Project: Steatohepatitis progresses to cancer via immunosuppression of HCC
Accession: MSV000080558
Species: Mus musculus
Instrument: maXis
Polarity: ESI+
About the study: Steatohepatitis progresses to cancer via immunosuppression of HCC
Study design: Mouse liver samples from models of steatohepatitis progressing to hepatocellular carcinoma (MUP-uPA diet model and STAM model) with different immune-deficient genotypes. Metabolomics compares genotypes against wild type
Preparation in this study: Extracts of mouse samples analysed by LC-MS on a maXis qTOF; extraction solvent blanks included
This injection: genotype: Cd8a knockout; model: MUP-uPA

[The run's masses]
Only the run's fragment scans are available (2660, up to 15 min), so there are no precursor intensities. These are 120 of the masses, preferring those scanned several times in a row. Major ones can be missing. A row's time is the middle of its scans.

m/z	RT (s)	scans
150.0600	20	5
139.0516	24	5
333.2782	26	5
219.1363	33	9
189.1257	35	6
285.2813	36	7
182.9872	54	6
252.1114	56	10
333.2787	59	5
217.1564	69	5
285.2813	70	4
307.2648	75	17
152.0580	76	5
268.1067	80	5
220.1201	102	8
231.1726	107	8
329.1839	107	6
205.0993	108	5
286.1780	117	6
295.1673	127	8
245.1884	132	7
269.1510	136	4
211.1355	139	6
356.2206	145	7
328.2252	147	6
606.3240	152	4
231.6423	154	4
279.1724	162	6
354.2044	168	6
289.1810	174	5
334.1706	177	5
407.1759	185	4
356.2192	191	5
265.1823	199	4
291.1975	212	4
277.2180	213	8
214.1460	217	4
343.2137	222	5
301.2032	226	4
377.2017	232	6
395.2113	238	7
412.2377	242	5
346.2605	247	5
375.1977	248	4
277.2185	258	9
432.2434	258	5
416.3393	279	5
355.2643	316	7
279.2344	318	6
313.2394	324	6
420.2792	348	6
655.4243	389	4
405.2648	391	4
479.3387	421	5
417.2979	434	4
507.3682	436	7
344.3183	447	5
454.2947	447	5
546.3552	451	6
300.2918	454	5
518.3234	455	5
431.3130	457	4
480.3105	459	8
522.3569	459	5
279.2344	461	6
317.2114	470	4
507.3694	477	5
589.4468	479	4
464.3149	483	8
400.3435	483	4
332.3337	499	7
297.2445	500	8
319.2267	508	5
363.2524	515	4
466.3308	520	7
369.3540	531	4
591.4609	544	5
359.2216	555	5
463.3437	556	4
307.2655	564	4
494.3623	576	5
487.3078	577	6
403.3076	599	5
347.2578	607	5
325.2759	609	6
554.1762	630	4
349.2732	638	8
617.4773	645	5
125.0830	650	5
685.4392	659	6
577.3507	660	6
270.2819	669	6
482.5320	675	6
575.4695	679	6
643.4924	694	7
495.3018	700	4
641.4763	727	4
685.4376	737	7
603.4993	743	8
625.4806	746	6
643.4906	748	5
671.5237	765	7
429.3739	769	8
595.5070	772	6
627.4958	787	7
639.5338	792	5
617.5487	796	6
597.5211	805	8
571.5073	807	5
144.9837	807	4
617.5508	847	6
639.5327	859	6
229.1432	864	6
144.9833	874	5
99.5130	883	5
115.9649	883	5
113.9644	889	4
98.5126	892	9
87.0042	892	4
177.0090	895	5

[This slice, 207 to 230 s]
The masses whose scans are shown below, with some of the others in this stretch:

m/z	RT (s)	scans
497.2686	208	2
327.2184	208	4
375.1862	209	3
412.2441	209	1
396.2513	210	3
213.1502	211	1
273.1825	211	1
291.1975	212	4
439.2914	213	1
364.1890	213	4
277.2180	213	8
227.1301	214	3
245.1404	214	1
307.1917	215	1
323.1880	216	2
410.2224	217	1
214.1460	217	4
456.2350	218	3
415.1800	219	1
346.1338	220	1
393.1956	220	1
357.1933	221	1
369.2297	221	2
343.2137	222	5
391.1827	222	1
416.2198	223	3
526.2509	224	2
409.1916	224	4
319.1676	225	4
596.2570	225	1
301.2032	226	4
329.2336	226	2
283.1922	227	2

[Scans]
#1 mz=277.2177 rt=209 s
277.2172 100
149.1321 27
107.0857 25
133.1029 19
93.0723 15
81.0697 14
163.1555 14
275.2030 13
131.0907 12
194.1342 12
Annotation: Best ion formula, uncertain: C18H29O2+.

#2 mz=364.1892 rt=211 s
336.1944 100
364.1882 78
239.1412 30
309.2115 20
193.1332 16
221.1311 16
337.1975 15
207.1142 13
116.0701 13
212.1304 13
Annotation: Best ion formula, uncertain: C18H26N3O5+. A better scan would help confirm this. Estimated probability 0.81.
Peaks: 116.0701 = C5H10NO2+; 193.1332 = C11H17N2O+; 207.1142 = C11H15N2O2+; 221.1311 = C17H17+; 336.1944 = C17H26N3O4+

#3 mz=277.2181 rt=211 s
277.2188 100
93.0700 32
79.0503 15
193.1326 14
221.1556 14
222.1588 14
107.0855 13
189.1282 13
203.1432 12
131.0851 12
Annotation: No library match. No formula scored well. Precursor loses C4H8 to 221.1556.

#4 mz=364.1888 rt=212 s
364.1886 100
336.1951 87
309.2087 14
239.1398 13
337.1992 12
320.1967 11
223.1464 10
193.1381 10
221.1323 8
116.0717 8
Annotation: Best ion formula, uncertain: C18H26N3O5+. A better scan would help confirm this. Estimated probability 0.87.
Peaks: 116.0717 = C5H10NO2+; 221.1323 = C17H17+; 223.1464 = C17H19+; 239.1398 = C12H19N2O3+; 320.1967 = C17H26N3O3+; 336.1951 = C17H26N3O4+; 364.1886 = C18H26N3O5+ (precursor)

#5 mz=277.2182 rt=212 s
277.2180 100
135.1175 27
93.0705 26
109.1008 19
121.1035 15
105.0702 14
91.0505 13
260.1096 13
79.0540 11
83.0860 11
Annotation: Best ion formula, uncertain: C18H29O2+.

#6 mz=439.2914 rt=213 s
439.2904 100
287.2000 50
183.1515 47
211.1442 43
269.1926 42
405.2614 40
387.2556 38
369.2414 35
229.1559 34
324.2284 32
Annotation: C22H39N4O5+; most likely C22H38N4O5 as [M+H]+. No structure assigned. A better scan would help confirm this. Estimated probability 0.92.
Possible structures for C22H38N4O5 [M+H]+ (probability): 0.04 CCC(C)C(N)C(=O)N1CCCC1C(=O)NC(CC(C)C)C(=O)N1CCCC1C(=O)O (in silico); 0.04 CC(C)CC(N)C(=O)N1CCCC1C(=O)NC(CC(C)C)C(=O)N1CCCC1C(=O)O (in silico); 0.03 CCC(C)C(NC(=O)C1CCCN1C(=O)C(N)CC(C)C)C(=O)N1CCCC1C(=O)O (in silico); 0.89 not listed
Peaks: 211.1442 = C11H19N2O2+; 229.1559 = C11H21N2O3+; 269.1926 = C19H25O+; 287.2000 = C19H27O2+; 324.2284 = C17H30N3O3+; 439.2904 = C22H39N4O5+ (precursor)

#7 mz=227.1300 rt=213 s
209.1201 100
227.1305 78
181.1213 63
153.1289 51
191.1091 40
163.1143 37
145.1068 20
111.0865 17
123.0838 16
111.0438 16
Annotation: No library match. No formula scored well. Precursor loses H2O to 209.1201, 2 H2O to 191.1091, CH2O2 + H2O to 163.1143, C2H2O3 to 153.1289. By mass alone: 153.1289 C10H17O+.

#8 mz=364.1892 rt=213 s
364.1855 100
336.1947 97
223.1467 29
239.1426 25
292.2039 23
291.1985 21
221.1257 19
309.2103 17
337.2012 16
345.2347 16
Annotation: Best ion formula, uncertain: C18H26N3O5+. A better scan would help confirm this. Estimated probability 0.88.
Peaks: 223.1467 = C17H19+; 239.1426 = C17H19O+; 292.2039 = C16H26N3O2+; 336.1947 = C17H26N3O4+; 364.1855 = C18H26N3O5+ (precursor)

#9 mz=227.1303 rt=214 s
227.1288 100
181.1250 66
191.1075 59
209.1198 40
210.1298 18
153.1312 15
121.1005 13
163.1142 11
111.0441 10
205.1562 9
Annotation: Composition C12H19O4+; not identified further. A better scan would help confirm this.

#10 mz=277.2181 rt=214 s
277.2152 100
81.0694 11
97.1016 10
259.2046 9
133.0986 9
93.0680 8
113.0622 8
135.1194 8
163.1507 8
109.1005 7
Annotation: Best ion formula, uncertain: C18H29O2+.

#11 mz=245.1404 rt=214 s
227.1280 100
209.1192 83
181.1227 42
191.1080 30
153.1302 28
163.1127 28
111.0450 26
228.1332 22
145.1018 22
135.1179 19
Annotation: C12H21O5+; most likely C12H20O5 as [M+H]+. No structure assigned. Estimated probability 0.83.
Possible structures for C12H20O5 [M+H]+ (probability): 0.15 4-Oxododecanedioic acid, O=C(O)CCCCCCCC(=O)CCC(=O)O; 0.11 6-Oxododecanedioic acid, O=C(O)CCCCCC(=O)CCCCC(=O)O; 0.74 not listed
Peaks: 111.0450 = C6H7O2+; 135.1179 = C10H15+; 145.1018 = C11H13+; 163.1127 = C11H15O+; 181.1227 = C11H17O2+; 191.1080 = C12H15O2+; 209.1192 = C12H17O3+; 227.1280 = C12H19O4+

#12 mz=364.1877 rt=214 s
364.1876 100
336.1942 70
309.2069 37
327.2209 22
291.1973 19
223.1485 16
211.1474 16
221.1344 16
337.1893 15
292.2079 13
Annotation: Composition C18H26N3O5+; not identified further. A better scan would help confirm this.

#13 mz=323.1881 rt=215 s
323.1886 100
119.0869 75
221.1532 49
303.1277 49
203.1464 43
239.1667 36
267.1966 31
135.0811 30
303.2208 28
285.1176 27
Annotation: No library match. No formula scored well.

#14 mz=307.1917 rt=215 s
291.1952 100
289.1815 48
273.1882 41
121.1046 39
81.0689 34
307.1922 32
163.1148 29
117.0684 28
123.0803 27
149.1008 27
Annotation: Best ion formula, uncertain: C18H27O4+.

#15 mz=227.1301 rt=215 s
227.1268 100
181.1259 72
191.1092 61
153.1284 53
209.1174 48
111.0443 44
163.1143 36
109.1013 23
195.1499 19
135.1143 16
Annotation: Appears at about the same time as scan 11, and together they fit one molecule, C12H20O5, as [M+H]+ there and [M+H-H2O]+ here. The ion is then C12H19O4+.

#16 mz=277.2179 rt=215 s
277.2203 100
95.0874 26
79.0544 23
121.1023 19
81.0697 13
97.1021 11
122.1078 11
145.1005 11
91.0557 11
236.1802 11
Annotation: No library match. No formula scored well. By mass alone: 121.1023 C9H13+, 97.1021 C7H13+, 79.0544 C6H7+.

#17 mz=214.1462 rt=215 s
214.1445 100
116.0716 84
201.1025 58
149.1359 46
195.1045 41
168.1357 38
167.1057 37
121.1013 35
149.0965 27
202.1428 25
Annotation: Best ion formula, uncertain: C11H20NO3+. A better scan would help confirm this. Much of the strong signal is not assigned to this ion.

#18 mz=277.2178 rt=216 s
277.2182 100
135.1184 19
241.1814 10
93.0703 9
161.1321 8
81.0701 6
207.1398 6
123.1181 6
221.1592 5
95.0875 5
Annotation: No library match. No formula scored well. By mass alone: 135.1184 C10H15+, 123.1181 C9H15+, 93.0703 C7H9+, 81.0701 C6H9+.

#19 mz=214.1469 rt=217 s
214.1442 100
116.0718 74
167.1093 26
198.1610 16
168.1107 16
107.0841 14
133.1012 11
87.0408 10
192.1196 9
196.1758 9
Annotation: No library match. No formula scored well. By mass alone: 116.0718 C5H10NO2+.

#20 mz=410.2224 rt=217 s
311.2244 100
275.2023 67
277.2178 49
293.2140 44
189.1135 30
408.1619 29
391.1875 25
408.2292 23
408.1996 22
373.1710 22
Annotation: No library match. No formula scored well.

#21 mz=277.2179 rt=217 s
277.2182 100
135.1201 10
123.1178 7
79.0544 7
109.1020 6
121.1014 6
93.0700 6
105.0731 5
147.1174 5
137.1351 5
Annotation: Best ion formula, uncertain: C18H29O2+. Estimated probability 0.86.
Peaks: 79.0544 = C6H7+; 93.0700 = C7H9+; 109.1020 = C8H13+; 121.1014 = C9H13+; 123.1178 = C9H15+; 147.1174 = C11H15+; 277.2182 = C18H29O2+ (precursor)

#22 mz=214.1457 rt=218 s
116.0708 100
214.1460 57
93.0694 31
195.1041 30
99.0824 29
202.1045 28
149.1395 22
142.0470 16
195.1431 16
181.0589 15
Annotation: Best ion formula, uncertain: C11H20NO3+.

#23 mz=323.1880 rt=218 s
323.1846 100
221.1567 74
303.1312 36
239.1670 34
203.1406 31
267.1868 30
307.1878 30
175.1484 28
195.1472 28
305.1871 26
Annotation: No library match. No formula scored well.

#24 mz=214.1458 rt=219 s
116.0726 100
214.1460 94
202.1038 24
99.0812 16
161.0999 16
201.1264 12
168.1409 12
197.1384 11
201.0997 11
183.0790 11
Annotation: Composition C11H20NO3+; not identified further. A better scan would help confirm this. Much of the strong signal is not assigned to this ion.

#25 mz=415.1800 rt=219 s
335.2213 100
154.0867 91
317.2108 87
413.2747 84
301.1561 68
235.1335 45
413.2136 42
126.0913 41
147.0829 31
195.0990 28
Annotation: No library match. No formula scored well. Precursor loses SO3 to 335.2213.

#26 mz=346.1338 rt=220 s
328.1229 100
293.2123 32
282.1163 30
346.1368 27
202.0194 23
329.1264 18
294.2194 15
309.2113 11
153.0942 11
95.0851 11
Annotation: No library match. No formula scored well. Precursor loses H2O to 328.1229, CH2O2 + H2O to 282.1163.

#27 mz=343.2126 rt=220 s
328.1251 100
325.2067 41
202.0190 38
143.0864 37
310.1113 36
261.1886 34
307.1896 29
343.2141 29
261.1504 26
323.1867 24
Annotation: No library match. No formula scored well. Precursor loses 2 H2O to 307.1896.

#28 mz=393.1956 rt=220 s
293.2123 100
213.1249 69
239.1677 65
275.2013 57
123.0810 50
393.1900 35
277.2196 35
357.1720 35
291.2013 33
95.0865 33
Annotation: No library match. Tentative formulas, best first: C17H34N2O4PS+, score 0.26. Precursor loses 2 H2O to 357.1720. By mass alone: 95.0865 C7H11+.

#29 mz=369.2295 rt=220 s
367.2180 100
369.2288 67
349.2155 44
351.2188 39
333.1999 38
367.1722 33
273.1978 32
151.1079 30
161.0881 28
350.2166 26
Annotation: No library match. No formula scored well. Precursor loses H2O to 351.2188.

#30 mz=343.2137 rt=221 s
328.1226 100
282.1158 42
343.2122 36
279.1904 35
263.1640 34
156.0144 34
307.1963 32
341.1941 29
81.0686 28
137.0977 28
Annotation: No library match. No formula scored well.

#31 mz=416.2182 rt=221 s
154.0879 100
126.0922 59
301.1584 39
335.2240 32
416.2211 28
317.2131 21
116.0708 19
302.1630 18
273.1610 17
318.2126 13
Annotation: C22H30N3O5+; most likely C22H29N3O5 as [M+H]+. No structure assigned. A better scan would help confirm this. Estimated probability 0.73.
Peaks: 116.0708 = C5H10NO2+; 126.0922 = C7H12NO+; 317.2131 = C20H29O3+; 416.2211 = C22H30N3O5+ (precursor)

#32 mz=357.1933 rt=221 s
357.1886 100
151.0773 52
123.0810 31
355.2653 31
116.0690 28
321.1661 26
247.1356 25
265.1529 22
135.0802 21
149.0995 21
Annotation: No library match. No formula scored well. By mass alone: 116.0690 C5H10NO2+.

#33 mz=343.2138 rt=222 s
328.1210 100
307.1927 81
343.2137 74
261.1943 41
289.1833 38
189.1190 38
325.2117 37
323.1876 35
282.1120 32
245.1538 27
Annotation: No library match. No formula scored well. Precursor loses 2 H2O to 307.1927, 3 H2O to 289.1833.

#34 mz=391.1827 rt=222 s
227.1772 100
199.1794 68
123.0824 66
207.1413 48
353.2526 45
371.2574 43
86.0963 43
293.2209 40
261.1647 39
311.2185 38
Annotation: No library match. No formula scored well. Precursor loses HPO3 to 311.2185. By mass alone: 86.0963 C5H12N+. Often a marker: 86.0963 (leucine or isoleucine immonium); isomers are possible.

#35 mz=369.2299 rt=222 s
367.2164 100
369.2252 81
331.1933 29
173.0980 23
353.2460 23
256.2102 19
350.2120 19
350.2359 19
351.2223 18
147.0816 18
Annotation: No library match. No formula scored well.

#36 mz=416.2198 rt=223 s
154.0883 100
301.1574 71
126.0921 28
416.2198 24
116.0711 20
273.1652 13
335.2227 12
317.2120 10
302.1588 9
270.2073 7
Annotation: C22H30N3O5+; most likely C22H29N3O5 as [M+H]+. No structure assigned. Estimated probability 0.90.
Peaks: 116.0711 = C5H10NO2+; 126.0921 = C7H12NO+; 273.1652 = C21H21+; 317.2120 = C20H29O3+; 416.2198 = C22H30N3O5+ (precursor)

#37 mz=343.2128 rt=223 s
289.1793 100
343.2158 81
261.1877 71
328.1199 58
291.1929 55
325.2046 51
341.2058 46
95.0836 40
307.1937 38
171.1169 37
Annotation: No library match. No formula scored well. Precursor loses H2O to 325.2046, 2 H2O to 307.1937, 3 H2O to 289.1793.

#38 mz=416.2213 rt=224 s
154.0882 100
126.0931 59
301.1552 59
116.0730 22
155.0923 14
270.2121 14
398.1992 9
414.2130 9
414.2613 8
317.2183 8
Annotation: Best ion formula, uncertain: C22H30N3O5+. A better scan would help confirm this. Much of the strong signal is not assigned to this ion.

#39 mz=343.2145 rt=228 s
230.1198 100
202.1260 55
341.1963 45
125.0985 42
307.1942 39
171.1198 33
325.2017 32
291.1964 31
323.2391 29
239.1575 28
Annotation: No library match. No formula scored well. Precursor loses H2O to 325.2017, 2 H2O to 307.1942.

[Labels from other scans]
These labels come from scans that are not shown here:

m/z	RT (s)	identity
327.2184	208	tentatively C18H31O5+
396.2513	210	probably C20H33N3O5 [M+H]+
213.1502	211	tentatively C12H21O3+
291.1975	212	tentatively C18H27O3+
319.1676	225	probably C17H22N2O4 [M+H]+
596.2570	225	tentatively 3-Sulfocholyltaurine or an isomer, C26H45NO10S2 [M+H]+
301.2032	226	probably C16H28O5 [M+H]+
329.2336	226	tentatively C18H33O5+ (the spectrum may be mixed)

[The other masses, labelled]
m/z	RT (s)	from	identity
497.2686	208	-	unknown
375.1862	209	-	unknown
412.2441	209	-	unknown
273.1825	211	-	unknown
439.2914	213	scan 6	probably C22H38N4O5 [M+H]+
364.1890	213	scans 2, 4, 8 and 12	tentatively C18H26N3O5+
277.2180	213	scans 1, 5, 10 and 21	tentatively C18H29O2+
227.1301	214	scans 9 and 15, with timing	probably [M+H-H2O]+ of the molecule that gives 245.1404 (C12H20O5)
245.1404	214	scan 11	probably C12H20O5 [M+H]+
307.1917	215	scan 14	tentatively C18H27O4+
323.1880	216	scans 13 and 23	unknown
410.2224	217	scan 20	unknown
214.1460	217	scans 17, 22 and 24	tentatively C11H20NO3+ (the spectrum may be mixed)
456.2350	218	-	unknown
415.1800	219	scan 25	unknown
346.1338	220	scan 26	unknown
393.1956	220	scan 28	unknown
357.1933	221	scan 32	unknown
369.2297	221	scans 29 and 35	unknown
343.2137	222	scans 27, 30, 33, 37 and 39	unknown
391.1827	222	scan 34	unknown
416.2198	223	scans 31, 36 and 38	probably C22H29N3O5 [M+H]+
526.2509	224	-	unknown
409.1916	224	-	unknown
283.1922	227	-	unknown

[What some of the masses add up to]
- At 214 s, 2 masses probably come from one molecule, C12H20O5: 245.1404 [M+H]+ and 227.1301 [M+H-H2O]+.